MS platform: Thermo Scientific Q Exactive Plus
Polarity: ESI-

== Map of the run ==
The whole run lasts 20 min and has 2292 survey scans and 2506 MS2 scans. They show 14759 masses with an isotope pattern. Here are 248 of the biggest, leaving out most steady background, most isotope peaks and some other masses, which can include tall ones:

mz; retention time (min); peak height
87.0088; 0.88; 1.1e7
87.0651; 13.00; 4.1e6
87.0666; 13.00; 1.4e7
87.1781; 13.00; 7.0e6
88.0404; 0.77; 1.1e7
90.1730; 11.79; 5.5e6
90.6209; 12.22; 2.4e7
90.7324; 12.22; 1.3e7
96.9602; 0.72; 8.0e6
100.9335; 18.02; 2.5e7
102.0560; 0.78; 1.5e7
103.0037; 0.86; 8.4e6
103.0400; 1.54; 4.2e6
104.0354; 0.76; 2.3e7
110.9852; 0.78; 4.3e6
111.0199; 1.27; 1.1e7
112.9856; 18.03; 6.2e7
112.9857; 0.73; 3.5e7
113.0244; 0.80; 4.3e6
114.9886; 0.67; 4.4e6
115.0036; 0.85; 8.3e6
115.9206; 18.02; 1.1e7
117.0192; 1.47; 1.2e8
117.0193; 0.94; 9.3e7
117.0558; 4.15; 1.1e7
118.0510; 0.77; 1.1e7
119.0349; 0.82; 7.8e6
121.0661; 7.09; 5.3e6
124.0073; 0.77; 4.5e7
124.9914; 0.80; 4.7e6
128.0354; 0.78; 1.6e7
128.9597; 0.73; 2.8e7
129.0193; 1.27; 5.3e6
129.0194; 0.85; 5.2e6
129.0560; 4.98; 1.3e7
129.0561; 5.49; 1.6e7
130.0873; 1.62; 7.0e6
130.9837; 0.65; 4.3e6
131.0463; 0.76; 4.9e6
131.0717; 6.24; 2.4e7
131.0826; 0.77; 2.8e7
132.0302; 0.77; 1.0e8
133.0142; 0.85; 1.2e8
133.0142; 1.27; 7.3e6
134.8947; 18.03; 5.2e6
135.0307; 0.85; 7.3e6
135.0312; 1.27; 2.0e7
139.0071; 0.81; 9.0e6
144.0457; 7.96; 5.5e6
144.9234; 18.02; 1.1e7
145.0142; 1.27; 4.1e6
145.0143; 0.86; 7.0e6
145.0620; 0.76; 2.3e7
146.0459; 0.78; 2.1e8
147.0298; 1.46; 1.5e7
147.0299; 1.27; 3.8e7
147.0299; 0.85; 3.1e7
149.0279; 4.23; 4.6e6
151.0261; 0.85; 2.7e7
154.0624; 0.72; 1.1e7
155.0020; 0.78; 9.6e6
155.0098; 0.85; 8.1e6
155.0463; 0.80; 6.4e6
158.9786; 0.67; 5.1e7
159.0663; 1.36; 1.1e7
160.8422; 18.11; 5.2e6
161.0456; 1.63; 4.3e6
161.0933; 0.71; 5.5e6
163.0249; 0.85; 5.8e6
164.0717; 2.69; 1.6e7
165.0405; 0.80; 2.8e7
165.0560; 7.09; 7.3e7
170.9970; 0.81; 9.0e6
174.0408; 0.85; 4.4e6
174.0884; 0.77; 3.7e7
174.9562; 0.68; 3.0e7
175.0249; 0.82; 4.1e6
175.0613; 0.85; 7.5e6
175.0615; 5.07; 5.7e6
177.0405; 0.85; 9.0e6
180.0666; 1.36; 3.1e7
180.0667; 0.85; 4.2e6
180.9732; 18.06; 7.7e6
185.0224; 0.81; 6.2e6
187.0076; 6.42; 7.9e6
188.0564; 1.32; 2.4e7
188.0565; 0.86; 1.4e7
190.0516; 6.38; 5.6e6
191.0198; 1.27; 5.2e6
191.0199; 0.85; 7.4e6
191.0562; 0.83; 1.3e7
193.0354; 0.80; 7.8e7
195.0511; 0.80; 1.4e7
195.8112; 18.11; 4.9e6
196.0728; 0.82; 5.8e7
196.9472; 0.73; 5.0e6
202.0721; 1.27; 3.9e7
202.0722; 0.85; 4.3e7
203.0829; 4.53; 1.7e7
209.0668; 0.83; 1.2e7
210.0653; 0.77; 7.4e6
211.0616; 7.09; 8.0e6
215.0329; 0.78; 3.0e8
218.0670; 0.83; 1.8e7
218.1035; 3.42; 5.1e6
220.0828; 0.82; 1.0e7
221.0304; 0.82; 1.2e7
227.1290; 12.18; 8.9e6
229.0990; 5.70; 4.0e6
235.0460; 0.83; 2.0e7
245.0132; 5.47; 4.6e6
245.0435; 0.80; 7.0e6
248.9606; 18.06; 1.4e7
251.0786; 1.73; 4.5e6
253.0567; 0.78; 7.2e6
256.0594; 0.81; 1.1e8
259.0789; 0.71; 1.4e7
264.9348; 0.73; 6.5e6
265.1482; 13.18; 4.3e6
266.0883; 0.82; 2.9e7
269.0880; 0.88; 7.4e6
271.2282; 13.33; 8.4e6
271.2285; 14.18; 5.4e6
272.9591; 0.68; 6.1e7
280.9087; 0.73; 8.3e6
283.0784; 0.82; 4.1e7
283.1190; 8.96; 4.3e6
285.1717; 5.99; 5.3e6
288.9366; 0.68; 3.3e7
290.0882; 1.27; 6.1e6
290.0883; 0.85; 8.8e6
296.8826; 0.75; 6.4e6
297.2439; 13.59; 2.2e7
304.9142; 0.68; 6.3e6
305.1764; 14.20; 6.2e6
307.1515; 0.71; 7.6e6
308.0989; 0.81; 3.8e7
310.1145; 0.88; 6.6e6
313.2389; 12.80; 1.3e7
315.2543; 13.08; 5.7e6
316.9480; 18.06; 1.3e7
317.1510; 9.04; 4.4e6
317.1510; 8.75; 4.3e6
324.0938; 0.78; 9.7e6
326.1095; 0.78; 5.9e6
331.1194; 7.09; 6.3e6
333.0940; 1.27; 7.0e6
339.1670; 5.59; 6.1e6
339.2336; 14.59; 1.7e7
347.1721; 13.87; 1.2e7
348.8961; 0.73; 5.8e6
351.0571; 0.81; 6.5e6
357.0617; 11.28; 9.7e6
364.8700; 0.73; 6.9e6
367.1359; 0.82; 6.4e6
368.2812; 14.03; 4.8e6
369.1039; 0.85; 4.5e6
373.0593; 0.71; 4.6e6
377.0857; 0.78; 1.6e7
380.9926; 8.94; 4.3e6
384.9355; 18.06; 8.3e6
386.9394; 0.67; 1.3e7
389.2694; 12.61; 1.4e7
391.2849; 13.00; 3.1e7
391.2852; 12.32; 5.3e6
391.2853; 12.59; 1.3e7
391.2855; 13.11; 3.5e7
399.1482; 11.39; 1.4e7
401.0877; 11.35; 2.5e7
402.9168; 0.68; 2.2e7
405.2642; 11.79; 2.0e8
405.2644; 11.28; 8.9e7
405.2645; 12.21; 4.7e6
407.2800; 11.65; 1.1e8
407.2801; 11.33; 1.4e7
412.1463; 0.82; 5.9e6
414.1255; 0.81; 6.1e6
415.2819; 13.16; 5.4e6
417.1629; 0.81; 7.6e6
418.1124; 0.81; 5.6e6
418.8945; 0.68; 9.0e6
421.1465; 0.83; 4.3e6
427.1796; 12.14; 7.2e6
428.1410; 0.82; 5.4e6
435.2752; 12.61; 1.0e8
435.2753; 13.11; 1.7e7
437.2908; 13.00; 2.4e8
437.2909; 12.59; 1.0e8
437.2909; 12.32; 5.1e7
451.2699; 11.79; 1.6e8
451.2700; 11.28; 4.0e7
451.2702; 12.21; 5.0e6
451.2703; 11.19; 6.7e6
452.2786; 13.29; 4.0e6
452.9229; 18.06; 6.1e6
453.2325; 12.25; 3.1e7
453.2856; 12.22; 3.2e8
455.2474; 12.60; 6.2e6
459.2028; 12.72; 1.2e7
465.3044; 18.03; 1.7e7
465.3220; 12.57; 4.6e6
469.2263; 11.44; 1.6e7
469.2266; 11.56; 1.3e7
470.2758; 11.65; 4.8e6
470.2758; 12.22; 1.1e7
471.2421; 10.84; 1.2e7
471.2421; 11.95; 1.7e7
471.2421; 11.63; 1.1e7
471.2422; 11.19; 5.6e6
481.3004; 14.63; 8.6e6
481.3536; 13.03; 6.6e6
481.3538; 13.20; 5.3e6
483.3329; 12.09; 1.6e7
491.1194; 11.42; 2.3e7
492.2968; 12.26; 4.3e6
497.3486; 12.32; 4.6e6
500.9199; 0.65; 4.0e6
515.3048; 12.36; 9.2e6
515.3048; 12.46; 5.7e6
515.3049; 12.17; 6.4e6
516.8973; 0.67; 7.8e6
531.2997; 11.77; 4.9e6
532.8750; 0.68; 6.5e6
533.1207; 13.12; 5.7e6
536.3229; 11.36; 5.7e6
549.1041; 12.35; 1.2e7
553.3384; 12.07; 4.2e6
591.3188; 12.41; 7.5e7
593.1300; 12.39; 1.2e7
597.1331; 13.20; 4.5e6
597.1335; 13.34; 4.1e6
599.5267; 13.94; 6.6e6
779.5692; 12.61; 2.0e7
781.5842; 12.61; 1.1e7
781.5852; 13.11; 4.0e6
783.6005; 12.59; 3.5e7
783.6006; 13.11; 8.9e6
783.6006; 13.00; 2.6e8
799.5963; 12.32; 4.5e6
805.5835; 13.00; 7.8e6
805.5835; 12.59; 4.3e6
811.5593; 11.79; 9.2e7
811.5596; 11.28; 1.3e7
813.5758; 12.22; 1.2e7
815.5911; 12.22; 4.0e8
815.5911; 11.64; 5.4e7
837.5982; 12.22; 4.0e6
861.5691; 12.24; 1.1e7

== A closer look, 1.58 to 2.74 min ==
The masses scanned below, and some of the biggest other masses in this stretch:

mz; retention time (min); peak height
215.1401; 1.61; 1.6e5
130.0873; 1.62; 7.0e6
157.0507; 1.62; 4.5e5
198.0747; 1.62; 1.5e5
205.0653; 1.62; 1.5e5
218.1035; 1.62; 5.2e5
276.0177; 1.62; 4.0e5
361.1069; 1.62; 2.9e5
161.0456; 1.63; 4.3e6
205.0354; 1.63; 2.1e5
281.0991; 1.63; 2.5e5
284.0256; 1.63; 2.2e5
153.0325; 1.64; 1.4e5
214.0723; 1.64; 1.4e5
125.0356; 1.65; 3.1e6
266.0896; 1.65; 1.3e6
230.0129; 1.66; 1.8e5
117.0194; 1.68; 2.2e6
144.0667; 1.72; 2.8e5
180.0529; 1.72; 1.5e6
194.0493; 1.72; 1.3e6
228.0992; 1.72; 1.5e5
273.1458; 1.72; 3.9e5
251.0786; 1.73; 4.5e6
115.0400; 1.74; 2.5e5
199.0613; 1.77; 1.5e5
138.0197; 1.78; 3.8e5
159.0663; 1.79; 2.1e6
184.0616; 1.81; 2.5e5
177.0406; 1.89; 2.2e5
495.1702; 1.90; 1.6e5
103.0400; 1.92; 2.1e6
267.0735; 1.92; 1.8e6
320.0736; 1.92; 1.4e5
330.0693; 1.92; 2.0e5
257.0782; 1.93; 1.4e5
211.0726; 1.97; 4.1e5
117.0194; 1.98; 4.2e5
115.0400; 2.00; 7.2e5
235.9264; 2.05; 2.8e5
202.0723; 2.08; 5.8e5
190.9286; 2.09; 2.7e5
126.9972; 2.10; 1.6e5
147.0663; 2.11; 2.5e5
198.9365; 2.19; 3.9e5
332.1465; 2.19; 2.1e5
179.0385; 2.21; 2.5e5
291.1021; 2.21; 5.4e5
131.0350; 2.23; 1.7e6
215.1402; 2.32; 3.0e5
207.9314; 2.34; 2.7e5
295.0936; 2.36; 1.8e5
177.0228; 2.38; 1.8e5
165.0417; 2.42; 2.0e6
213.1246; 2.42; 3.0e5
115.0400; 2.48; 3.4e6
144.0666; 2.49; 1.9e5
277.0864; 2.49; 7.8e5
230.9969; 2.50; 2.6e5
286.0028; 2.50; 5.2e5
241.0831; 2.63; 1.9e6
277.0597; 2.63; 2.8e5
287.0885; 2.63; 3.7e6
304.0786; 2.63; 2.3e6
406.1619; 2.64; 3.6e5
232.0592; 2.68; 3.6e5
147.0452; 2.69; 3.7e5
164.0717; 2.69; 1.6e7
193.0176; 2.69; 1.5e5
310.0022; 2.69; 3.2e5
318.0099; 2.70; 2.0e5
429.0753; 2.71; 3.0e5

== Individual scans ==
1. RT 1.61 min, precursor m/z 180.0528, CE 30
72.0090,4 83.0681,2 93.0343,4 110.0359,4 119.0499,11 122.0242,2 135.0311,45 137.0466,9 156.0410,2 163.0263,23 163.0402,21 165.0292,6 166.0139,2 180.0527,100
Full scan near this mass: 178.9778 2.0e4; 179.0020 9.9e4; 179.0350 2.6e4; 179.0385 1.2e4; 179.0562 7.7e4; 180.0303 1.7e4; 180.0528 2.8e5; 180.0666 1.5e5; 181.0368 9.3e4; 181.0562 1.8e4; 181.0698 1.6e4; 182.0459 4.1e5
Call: Likely formula C6H7N5O2 ([M-H]-, ion C6H6N5O2-). Likely class: Imidazopyrimidines.
Chance of each structure for C6H7N5O2 [M-H]-: 2-imino-7-methyl-3H-purine-6,8-diol, Cn1c(=O)[nH]c2[nH]c(N)nc(=O)c21 (0.22); 2-amino-9-methyl-1,7-dihydropurine-6,8-dione, Cn1c(=O)[nH]c2c(=O)[nH]c(N)nc21 (0.19); 2-amino-3-methyl-7,9-dihydropurine-6,8-dione, Cn1c(N)nc(=O)c2[nH]c(=O)[nH]c21 (0.08); Cn1c(=O)[nH]c2c(N)[nH]c(=O)nc21 (0.08); 2-amino-4a,5,7,8-tetrahydropteridine-4,6-dione, NC1=NC(=O)C2NC(=O)CNC2=N1 (0.04); not listed (0.39)

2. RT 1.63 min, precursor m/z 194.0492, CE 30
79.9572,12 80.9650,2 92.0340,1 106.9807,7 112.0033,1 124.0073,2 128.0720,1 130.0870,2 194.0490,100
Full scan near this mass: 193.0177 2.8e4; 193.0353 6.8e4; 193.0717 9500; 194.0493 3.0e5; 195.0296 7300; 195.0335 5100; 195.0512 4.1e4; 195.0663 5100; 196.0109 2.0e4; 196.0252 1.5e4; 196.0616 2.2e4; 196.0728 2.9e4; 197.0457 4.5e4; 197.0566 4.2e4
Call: Ion formula C6H12NO4S-; adduct and structure open.

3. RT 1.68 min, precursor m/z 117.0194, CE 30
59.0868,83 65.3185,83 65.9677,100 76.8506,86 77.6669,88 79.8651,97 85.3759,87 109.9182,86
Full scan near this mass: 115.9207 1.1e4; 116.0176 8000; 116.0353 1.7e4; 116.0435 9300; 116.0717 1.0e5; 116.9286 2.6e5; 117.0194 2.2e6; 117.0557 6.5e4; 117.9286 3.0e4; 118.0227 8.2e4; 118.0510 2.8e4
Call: Ion formula C4H5O4-; adduct and structure open. Some main peaks are unassigned, so the spectrum may be mixed.

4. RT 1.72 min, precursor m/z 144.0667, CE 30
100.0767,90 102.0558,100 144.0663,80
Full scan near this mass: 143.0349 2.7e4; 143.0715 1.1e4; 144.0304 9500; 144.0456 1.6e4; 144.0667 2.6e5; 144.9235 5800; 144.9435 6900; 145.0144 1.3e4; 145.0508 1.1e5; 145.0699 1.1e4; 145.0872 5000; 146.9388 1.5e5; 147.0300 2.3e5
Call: Precursor loses C2H2O to 102.0558, CO2 to 100.0767. Likely formula C6H11NO3 ([M-H]-, ion C6H10NO3-). A better scan would help confirm this.
Chance of each structure for C6H11NO3 [M-H]-: 4-acetamidobutanoate, CC(=O)NCCCC(=O)O (0.43); 2-acetamidobutanoic acid, CCC(NC(C)=O)C(=O)O (0.18); 2-[ethyl(2-oxoethyl)amino]acetic acid, CCN(CC=O)CC(=O)O (0.03); not listed (0.36)

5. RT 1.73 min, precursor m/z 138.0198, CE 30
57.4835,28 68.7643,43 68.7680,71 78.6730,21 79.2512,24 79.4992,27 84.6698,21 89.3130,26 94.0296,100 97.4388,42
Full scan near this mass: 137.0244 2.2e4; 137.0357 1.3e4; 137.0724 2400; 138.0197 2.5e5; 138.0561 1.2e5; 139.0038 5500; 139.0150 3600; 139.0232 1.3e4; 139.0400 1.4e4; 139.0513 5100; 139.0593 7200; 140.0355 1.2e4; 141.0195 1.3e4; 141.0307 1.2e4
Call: Precursor loses CO2 to 94.0296. Ion formula C6H4NO3-; adduct and structure open. A better scan would help confirm this. Some main peaks are unassigned, so the spectrum may be mixed.

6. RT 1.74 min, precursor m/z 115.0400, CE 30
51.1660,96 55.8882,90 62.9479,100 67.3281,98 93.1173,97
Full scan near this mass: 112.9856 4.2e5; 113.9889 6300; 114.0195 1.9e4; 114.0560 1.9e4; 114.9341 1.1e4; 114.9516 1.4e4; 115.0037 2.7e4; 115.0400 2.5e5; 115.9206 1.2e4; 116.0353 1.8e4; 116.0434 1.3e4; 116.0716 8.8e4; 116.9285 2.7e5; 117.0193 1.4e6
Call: Ion formula C5H7O3-; adduct and structure open. A better scan would help confirm this. Some main peaks are unassigned, so the spectrum may be mixed.

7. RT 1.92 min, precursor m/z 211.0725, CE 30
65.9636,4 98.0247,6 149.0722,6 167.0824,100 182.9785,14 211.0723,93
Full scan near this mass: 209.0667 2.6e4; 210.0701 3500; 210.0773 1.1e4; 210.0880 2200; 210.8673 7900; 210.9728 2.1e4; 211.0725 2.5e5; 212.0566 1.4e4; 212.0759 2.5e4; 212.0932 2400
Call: Likely formula C9H12N2O4 ([M-H]-, ion C9H11N2O4-).

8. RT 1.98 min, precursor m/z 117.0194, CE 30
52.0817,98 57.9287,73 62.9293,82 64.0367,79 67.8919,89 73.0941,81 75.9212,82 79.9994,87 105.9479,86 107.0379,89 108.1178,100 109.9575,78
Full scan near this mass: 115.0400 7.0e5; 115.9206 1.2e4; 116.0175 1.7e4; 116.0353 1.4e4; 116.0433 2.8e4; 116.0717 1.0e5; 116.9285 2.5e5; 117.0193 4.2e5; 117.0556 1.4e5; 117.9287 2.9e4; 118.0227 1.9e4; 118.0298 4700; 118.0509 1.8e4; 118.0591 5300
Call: Ion formula C4H5O4-; adduct and structure open. Some main peaks are unassigned, so the spectrum may be mixed.

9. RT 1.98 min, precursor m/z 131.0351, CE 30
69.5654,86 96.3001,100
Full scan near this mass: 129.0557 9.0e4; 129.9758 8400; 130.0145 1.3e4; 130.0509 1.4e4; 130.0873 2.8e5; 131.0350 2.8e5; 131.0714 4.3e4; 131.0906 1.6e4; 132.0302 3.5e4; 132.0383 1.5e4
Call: Ion formula C5H7O4-; adduct and structure open. A better scan would help confirm this. Some main peaks are unassigned, so the spectrum may be mixed.

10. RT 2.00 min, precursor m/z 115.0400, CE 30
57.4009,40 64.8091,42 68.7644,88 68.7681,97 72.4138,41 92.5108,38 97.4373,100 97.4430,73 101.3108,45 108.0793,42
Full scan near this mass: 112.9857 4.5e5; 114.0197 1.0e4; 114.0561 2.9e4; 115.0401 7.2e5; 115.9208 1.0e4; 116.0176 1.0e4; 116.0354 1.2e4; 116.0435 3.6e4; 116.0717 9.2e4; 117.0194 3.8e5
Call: Ion formula C5H7O3-; adduct and structure open. A better scan would help confirm this. Some main peaks are unassigned, so the spectrum may be mixed.

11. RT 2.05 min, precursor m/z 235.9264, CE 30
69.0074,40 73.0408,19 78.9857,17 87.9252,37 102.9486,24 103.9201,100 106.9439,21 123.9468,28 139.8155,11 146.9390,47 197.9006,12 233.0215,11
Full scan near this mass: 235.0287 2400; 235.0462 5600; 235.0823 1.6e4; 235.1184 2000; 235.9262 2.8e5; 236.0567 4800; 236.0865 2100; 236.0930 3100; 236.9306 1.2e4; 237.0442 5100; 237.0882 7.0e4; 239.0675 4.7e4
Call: Likely inorganic or metal-containing ion.

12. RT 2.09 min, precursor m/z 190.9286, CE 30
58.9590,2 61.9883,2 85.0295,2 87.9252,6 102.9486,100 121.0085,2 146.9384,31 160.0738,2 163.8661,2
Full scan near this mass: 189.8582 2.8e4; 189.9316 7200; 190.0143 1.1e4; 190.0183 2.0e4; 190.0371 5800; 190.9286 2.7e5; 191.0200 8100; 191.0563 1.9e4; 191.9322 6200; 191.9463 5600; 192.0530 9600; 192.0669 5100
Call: Likely inorganic or metal-containing ion.

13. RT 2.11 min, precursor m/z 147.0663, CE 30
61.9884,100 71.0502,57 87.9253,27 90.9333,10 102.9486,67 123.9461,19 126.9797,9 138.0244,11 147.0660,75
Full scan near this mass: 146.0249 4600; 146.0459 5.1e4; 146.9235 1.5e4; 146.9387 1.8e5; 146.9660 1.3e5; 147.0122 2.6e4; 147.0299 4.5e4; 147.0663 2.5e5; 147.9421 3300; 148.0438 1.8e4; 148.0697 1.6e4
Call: Ion formula C6H11O4-; adduct and structure open. Some main peaks are unassigned, so the spectrum may be mixed. The spectrum may be mixed.

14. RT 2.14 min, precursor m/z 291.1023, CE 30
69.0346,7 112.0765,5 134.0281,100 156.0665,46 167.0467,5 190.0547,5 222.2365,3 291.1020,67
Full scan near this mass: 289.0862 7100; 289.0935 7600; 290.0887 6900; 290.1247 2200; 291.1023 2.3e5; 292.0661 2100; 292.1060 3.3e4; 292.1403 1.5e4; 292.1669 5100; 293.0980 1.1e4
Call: Ion formula C11H19N2O5S-; adduct and structure open. Likely class: Carboxylic acids and derivatives.

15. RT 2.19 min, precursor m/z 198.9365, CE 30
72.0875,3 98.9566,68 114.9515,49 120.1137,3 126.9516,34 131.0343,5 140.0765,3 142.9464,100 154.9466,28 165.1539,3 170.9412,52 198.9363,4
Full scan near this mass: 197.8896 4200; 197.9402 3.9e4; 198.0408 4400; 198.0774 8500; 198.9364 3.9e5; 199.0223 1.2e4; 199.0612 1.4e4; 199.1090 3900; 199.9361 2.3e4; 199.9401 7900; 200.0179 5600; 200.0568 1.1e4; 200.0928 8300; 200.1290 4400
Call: Likely inorganic or metal-containing ion.

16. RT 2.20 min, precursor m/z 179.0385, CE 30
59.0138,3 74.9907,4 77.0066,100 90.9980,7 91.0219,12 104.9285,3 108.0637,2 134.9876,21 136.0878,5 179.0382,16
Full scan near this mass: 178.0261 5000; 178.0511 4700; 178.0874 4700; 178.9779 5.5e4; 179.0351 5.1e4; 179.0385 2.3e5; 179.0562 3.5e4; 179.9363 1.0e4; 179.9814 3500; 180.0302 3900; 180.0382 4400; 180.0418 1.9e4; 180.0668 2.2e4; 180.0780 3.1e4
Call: Likely formula C6H12O4S ([M-H]-, ion C6H11O4S-).
Chance of each structure for C6H12O4S [M-H]-: 2-hydroxy-3-(2-hydroxyethylsulfanyl)-2-methylpropanoic acid, CC(O)(CSCCO)C(=O)O (0.14); 2-hydroxy-4-(2-hydroxyethylsulfanyl)butanoic acid, O=C(O)C(O)CCSCCO (0.12); O=C(O)C(O)CSCCCO (in silico) (0.05); not listed (0.69)

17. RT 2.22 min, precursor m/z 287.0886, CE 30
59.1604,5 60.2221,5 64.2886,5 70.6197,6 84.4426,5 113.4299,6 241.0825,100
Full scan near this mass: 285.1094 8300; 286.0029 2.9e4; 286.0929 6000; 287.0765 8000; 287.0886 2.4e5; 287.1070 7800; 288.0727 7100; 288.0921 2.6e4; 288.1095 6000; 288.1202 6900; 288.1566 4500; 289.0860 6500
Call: Precursor loses CH2O2 to 241.0825. Ion formula C11H15N2O7-; adduct and structure open. A better scan would help confirm this.

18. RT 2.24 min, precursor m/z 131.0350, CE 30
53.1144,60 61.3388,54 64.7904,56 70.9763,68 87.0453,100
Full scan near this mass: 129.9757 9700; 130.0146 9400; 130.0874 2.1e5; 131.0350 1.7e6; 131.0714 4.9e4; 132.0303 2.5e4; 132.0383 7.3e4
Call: Precursor loses CO2 to 87.0453. Ion formula C5H7O4-; adduct and structure open. A better scan would help confirm this. Some main peaks are unassigned, so the spectrum may be mixed.

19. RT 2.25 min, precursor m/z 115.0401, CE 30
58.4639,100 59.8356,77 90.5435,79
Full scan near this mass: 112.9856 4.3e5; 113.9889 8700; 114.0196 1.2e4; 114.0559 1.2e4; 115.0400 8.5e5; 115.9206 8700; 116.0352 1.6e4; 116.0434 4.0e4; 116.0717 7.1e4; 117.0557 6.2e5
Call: Ion formula probably C5H7O3-. A better scan would help confirm this. Some main peaks are unassigned, so the spectrum may be mixed.

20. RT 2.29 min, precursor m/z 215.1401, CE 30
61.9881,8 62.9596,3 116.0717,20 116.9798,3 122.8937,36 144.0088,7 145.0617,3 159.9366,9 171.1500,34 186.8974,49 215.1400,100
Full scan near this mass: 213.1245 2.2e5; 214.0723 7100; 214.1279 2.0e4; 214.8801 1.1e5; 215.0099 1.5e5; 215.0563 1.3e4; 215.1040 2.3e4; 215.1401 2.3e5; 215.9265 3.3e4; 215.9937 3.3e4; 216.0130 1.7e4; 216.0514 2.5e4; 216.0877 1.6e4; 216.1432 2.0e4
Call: Precursor loses CO2 to 171.1500. Ion formula C10H19N2O3-; adduct and structure open. The spectrum may be mixed.

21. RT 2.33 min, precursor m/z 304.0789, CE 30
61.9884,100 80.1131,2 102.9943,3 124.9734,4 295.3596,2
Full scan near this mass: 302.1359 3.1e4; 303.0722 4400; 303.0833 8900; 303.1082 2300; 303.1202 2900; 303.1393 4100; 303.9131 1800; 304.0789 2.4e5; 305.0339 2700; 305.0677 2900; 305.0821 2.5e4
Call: Appears at about the same time as scan 17, and together they fit one molecule, C10H14N2O5, as [M+HCOO]- there and [M+NO3]- here. So this ion is probably C10H14N3O8-.

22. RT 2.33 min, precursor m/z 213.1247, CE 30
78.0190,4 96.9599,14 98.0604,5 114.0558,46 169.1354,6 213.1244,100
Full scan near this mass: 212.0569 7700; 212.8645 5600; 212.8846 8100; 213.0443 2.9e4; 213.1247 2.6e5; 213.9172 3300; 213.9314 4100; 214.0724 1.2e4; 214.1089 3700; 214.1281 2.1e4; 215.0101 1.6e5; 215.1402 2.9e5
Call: Precursor loses CO2 to 169.1354. Likely formula C10H18N2O3 ([M-H]-, ion C10H17N2O3-).
Chance of each structure for C10H18N2O3 [M-H]-: Valylproline, CC(C)C(N)C(=O)N1CCCC1C(=O)O (0.28); 1-(4-amino-2-methylbutanoyl)pyrrolidine-2-carboxylic acid, CC(CCN)C(=O)N1CCCC1C(=O)O (0.05); 2-(4-aminopentanoylamino)-2-cyclopropylacetic acid, CC(N)CCC(=O)NC(C(=O)O)C1CC1 (0.04); not listed (0.63)

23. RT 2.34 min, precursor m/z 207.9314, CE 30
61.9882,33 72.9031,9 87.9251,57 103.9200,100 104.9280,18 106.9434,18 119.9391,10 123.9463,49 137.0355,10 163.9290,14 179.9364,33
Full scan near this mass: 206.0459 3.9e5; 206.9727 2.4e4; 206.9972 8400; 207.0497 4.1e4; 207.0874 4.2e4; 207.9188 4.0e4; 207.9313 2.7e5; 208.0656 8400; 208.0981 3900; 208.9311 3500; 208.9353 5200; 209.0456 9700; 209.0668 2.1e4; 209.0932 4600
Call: Likely inorganic or metal-containing ion.

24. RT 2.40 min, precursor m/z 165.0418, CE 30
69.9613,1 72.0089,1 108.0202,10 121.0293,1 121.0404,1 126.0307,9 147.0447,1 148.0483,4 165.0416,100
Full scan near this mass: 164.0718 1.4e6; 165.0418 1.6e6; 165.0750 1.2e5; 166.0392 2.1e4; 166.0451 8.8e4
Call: Likely 1-Methylxanthine, Cn1c(=O)[nH]c2nc[nH]c2c1=O (C6H6N4O2, [M-H]-). Likely class: Imidazopyrimidines.
Chance of each structure for C6H6N4O2 [M-H]-: 1-Methylxanthine, Cn1c(=O)[nH]c2nc[nH]c2c1=O (0.87); not listed (0.13)

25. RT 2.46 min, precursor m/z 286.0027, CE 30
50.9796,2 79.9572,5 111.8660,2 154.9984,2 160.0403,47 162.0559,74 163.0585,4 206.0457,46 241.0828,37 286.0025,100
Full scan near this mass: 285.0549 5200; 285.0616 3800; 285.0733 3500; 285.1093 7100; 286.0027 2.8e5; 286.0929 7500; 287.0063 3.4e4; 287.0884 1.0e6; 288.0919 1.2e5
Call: Likely formula C10H9NO7S ([M-H]-, ion C10H8NO7S-).

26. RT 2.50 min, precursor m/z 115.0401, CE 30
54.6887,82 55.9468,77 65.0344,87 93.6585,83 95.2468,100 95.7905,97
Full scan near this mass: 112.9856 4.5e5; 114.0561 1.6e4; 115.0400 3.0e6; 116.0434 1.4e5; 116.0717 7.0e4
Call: Ion formula C5H7O3-; adduct and structure open. A better scan would help confirm this. Some main peaks are unassigned, so the spectrum may be mixed.

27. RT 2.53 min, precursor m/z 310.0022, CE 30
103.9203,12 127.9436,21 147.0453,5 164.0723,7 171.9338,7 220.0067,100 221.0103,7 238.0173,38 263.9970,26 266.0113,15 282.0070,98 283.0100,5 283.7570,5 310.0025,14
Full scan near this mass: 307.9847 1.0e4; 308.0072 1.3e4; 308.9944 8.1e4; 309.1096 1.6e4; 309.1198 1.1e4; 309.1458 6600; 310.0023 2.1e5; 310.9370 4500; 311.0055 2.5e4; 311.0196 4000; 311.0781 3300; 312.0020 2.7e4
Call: Precursor loses CO to 282.0070, CO2 to 266.0113, CH2O2 to 263.9970.

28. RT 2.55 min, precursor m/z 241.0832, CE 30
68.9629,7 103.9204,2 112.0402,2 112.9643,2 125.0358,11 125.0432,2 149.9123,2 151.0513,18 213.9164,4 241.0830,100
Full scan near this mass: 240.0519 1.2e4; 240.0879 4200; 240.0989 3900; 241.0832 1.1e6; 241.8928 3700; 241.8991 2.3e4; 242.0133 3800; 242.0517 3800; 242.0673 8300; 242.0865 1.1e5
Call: This mass peaks at the same time as that of scan 17, and together they fit one molecule, C10H14N2O5, as [M+HCOO]- there and [M-H]- here. Precursor loses C5H7NO3 to 112.0402. [M-H]- of C10H14N2O5; best candidate, uncertain: Thymidine, Cc1cn(C2CC(O)C(CO)O2)c(=O)[nH]c1=O. Likely class: Pyrimidine nucleosides.
Chance of each structure for C10H14N2O5 [M-H]-: Thymidine, Cc1cn(C2CC(O)C(CO)O2)c(=O)[nH]c1=O (0.61); CC=C1C(=O)NC(=O)N1C1CC(O)C(CO)O1 (0.06); Cc1c[nH]c(=O)n(C2CC(O)C(CO)O2)c1=O (0.06); Cc1cn(C2COC(CO)OC2)c(=O)[nH]c1=O (0.04); not listed (0.23)

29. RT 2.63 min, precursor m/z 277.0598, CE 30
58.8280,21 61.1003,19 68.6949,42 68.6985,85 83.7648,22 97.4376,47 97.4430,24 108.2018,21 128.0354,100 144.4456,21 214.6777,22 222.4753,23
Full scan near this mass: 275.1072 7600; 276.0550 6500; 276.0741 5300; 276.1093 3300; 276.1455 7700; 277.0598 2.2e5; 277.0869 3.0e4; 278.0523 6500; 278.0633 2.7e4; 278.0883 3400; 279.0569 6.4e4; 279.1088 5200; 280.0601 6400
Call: Comes out with scan 28, and together they fit one molecule, C10H14N2O5, as [M-H]- there and [M+Cl]- here. So this ion is probably C10H14ClN2O5-.

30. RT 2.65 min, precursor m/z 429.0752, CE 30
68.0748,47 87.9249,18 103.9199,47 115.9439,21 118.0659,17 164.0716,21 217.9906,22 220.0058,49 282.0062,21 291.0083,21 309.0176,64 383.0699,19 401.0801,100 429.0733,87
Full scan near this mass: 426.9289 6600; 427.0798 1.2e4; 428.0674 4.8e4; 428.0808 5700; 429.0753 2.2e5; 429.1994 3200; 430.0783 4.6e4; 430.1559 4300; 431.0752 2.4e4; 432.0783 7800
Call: Precursor loses CO to 401.0801, CH2O2 to 383.0699. Ranked ion formulas (unconfirmed): C11H17N4O14- 0.39.

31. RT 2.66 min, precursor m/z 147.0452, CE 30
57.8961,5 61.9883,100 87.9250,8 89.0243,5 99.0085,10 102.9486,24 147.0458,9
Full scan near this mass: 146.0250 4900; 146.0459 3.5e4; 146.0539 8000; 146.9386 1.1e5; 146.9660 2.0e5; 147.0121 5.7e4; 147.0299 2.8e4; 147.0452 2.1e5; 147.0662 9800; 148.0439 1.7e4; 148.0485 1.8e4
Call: Ion formula probably C9H7O2-. Some main peaks are unassigned, so the spectrum may be mixed. The spectrum may be mixed.

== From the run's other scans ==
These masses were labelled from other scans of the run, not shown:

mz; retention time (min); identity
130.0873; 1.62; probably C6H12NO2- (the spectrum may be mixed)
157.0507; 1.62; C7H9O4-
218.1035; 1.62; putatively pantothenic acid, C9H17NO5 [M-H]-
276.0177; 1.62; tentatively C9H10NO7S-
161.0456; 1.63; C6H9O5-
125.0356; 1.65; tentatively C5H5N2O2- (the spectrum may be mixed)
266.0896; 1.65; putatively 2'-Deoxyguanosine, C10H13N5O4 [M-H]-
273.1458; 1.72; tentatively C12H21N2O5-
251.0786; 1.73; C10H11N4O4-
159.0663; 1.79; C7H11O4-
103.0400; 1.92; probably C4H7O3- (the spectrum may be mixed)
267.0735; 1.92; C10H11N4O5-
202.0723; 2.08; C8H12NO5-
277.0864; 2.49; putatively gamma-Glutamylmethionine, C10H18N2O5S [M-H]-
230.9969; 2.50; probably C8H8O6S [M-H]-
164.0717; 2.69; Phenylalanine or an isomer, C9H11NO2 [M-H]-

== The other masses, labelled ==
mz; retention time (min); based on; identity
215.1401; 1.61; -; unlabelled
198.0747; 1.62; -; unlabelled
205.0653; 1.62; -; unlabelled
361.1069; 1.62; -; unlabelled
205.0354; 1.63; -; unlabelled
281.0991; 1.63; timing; probably [M+NO3]- of the molecule that gives 218.1035 (putatively pantothenic acid)
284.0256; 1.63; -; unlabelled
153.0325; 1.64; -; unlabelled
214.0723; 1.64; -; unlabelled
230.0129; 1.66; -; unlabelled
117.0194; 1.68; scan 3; probably C4H5O4- (the spectrum may be mixed)
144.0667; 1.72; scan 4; probably C6H11NO3 [M-H]-
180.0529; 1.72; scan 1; probably C6H7N5O2 [M-H]-
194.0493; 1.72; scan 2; C6H12NO4S-
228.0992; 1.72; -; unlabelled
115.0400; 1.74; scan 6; probably C5H7O3- (the spectrum may be mixed)
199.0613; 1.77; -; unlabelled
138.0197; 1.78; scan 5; probably C6H4NO3- (the spectrum may be mixed)
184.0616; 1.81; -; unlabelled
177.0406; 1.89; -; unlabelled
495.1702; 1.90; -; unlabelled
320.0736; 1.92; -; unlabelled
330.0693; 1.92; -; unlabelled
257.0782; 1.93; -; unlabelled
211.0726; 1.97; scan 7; probably C9H12N2O4 [M-H]-
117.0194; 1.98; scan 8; probably C4H5O4- (the spectrum may be mixed)
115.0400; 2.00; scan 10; probably C5H7O3- (the spectrum may be mixed)
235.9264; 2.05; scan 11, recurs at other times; probably an inorganic or metal-containing ion (perhaps background, or a peak's tail)
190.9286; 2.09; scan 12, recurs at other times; probably an inorganic or metal-containing ion (perhaps background, or a peak's tail)
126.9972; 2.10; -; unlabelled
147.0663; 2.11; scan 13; probably C6H11O4- (the spectrum may be mixed)
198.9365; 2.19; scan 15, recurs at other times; probably an inorganic or metal-containing ion (perhaps background, or a peak's tail)
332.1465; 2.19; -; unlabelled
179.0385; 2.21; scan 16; probably C6H12O4S [M-H]-
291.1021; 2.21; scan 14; C11H19N2O5S-
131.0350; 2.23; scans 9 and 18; probably C5H7O4- (the spectrum may be mixed)
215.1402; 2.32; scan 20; probably C10H19N2O3- (the spectrum may be mixed)
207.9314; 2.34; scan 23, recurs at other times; probably an inorganic or metal-containing ion (perhaps background, or a peak's tail)
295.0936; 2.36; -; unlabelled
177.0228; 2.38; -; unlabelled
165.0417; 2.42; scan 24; likely 1-Methylxanthine, C6H6N4O2 [M-H]-
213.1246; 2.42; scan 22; probably C10H18N2O3 [M-H]-
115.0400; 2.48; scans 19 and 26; tentatively C5H7O3- (the spectrum may be mixed)
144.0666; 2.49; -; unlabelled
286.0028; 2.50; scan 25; probably C10H9NO7S [M-H]-
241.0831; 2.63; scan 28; tentatively Thymidine, C10H14N2O5 [M-H]-
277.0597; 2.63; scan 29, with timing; probably [M+Cl]- of the molecule that gives 241.0831 (tentatively Thymidine)
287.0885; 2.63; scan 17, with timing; probably [M+HCOO]- of the molecule that gives 241.0831 (tentatively Thymidine)
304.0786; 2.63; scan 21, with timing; probably [M+NO3]- of the molecule that gives 241.0831 (tentatively Thymidine)
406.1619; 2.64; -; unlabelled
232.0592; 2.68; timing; probably [M-H+HCOONa]- of the molecule that gives 164.0717 (Phenylalanine or an isomer)
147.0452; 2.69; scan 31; tentatively C9H7O2- (the spectrum may be mixed)
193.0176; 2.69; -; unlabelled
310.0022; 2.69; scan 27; unlabelled
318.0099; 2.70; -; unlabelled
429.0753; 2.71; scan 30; unlabelled

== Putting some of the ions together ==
- At 1.62 min, 2 masses probably come from one molecule, putatively pantothenic acid (C9H17NO5): 218.1035 [M-H]- and 281.0991 [M+NO3]-.
- At 2.63 min, 4 masses probably come from one molecule, tentatively Thymidine (C10H14N2O5): 241.0831 [M-H]-, 287.0885 [M+HCOO]-, 277.0597 [M+Cl]- and 304.0786 [M+NO3]-.
- At 2.69 min, 2 masses probably come from one molecule, Phenylalanine or an isomer (C9H11NO2): 164.0717 [M-H]- and 232.0592 [M-H+HCOONa]-.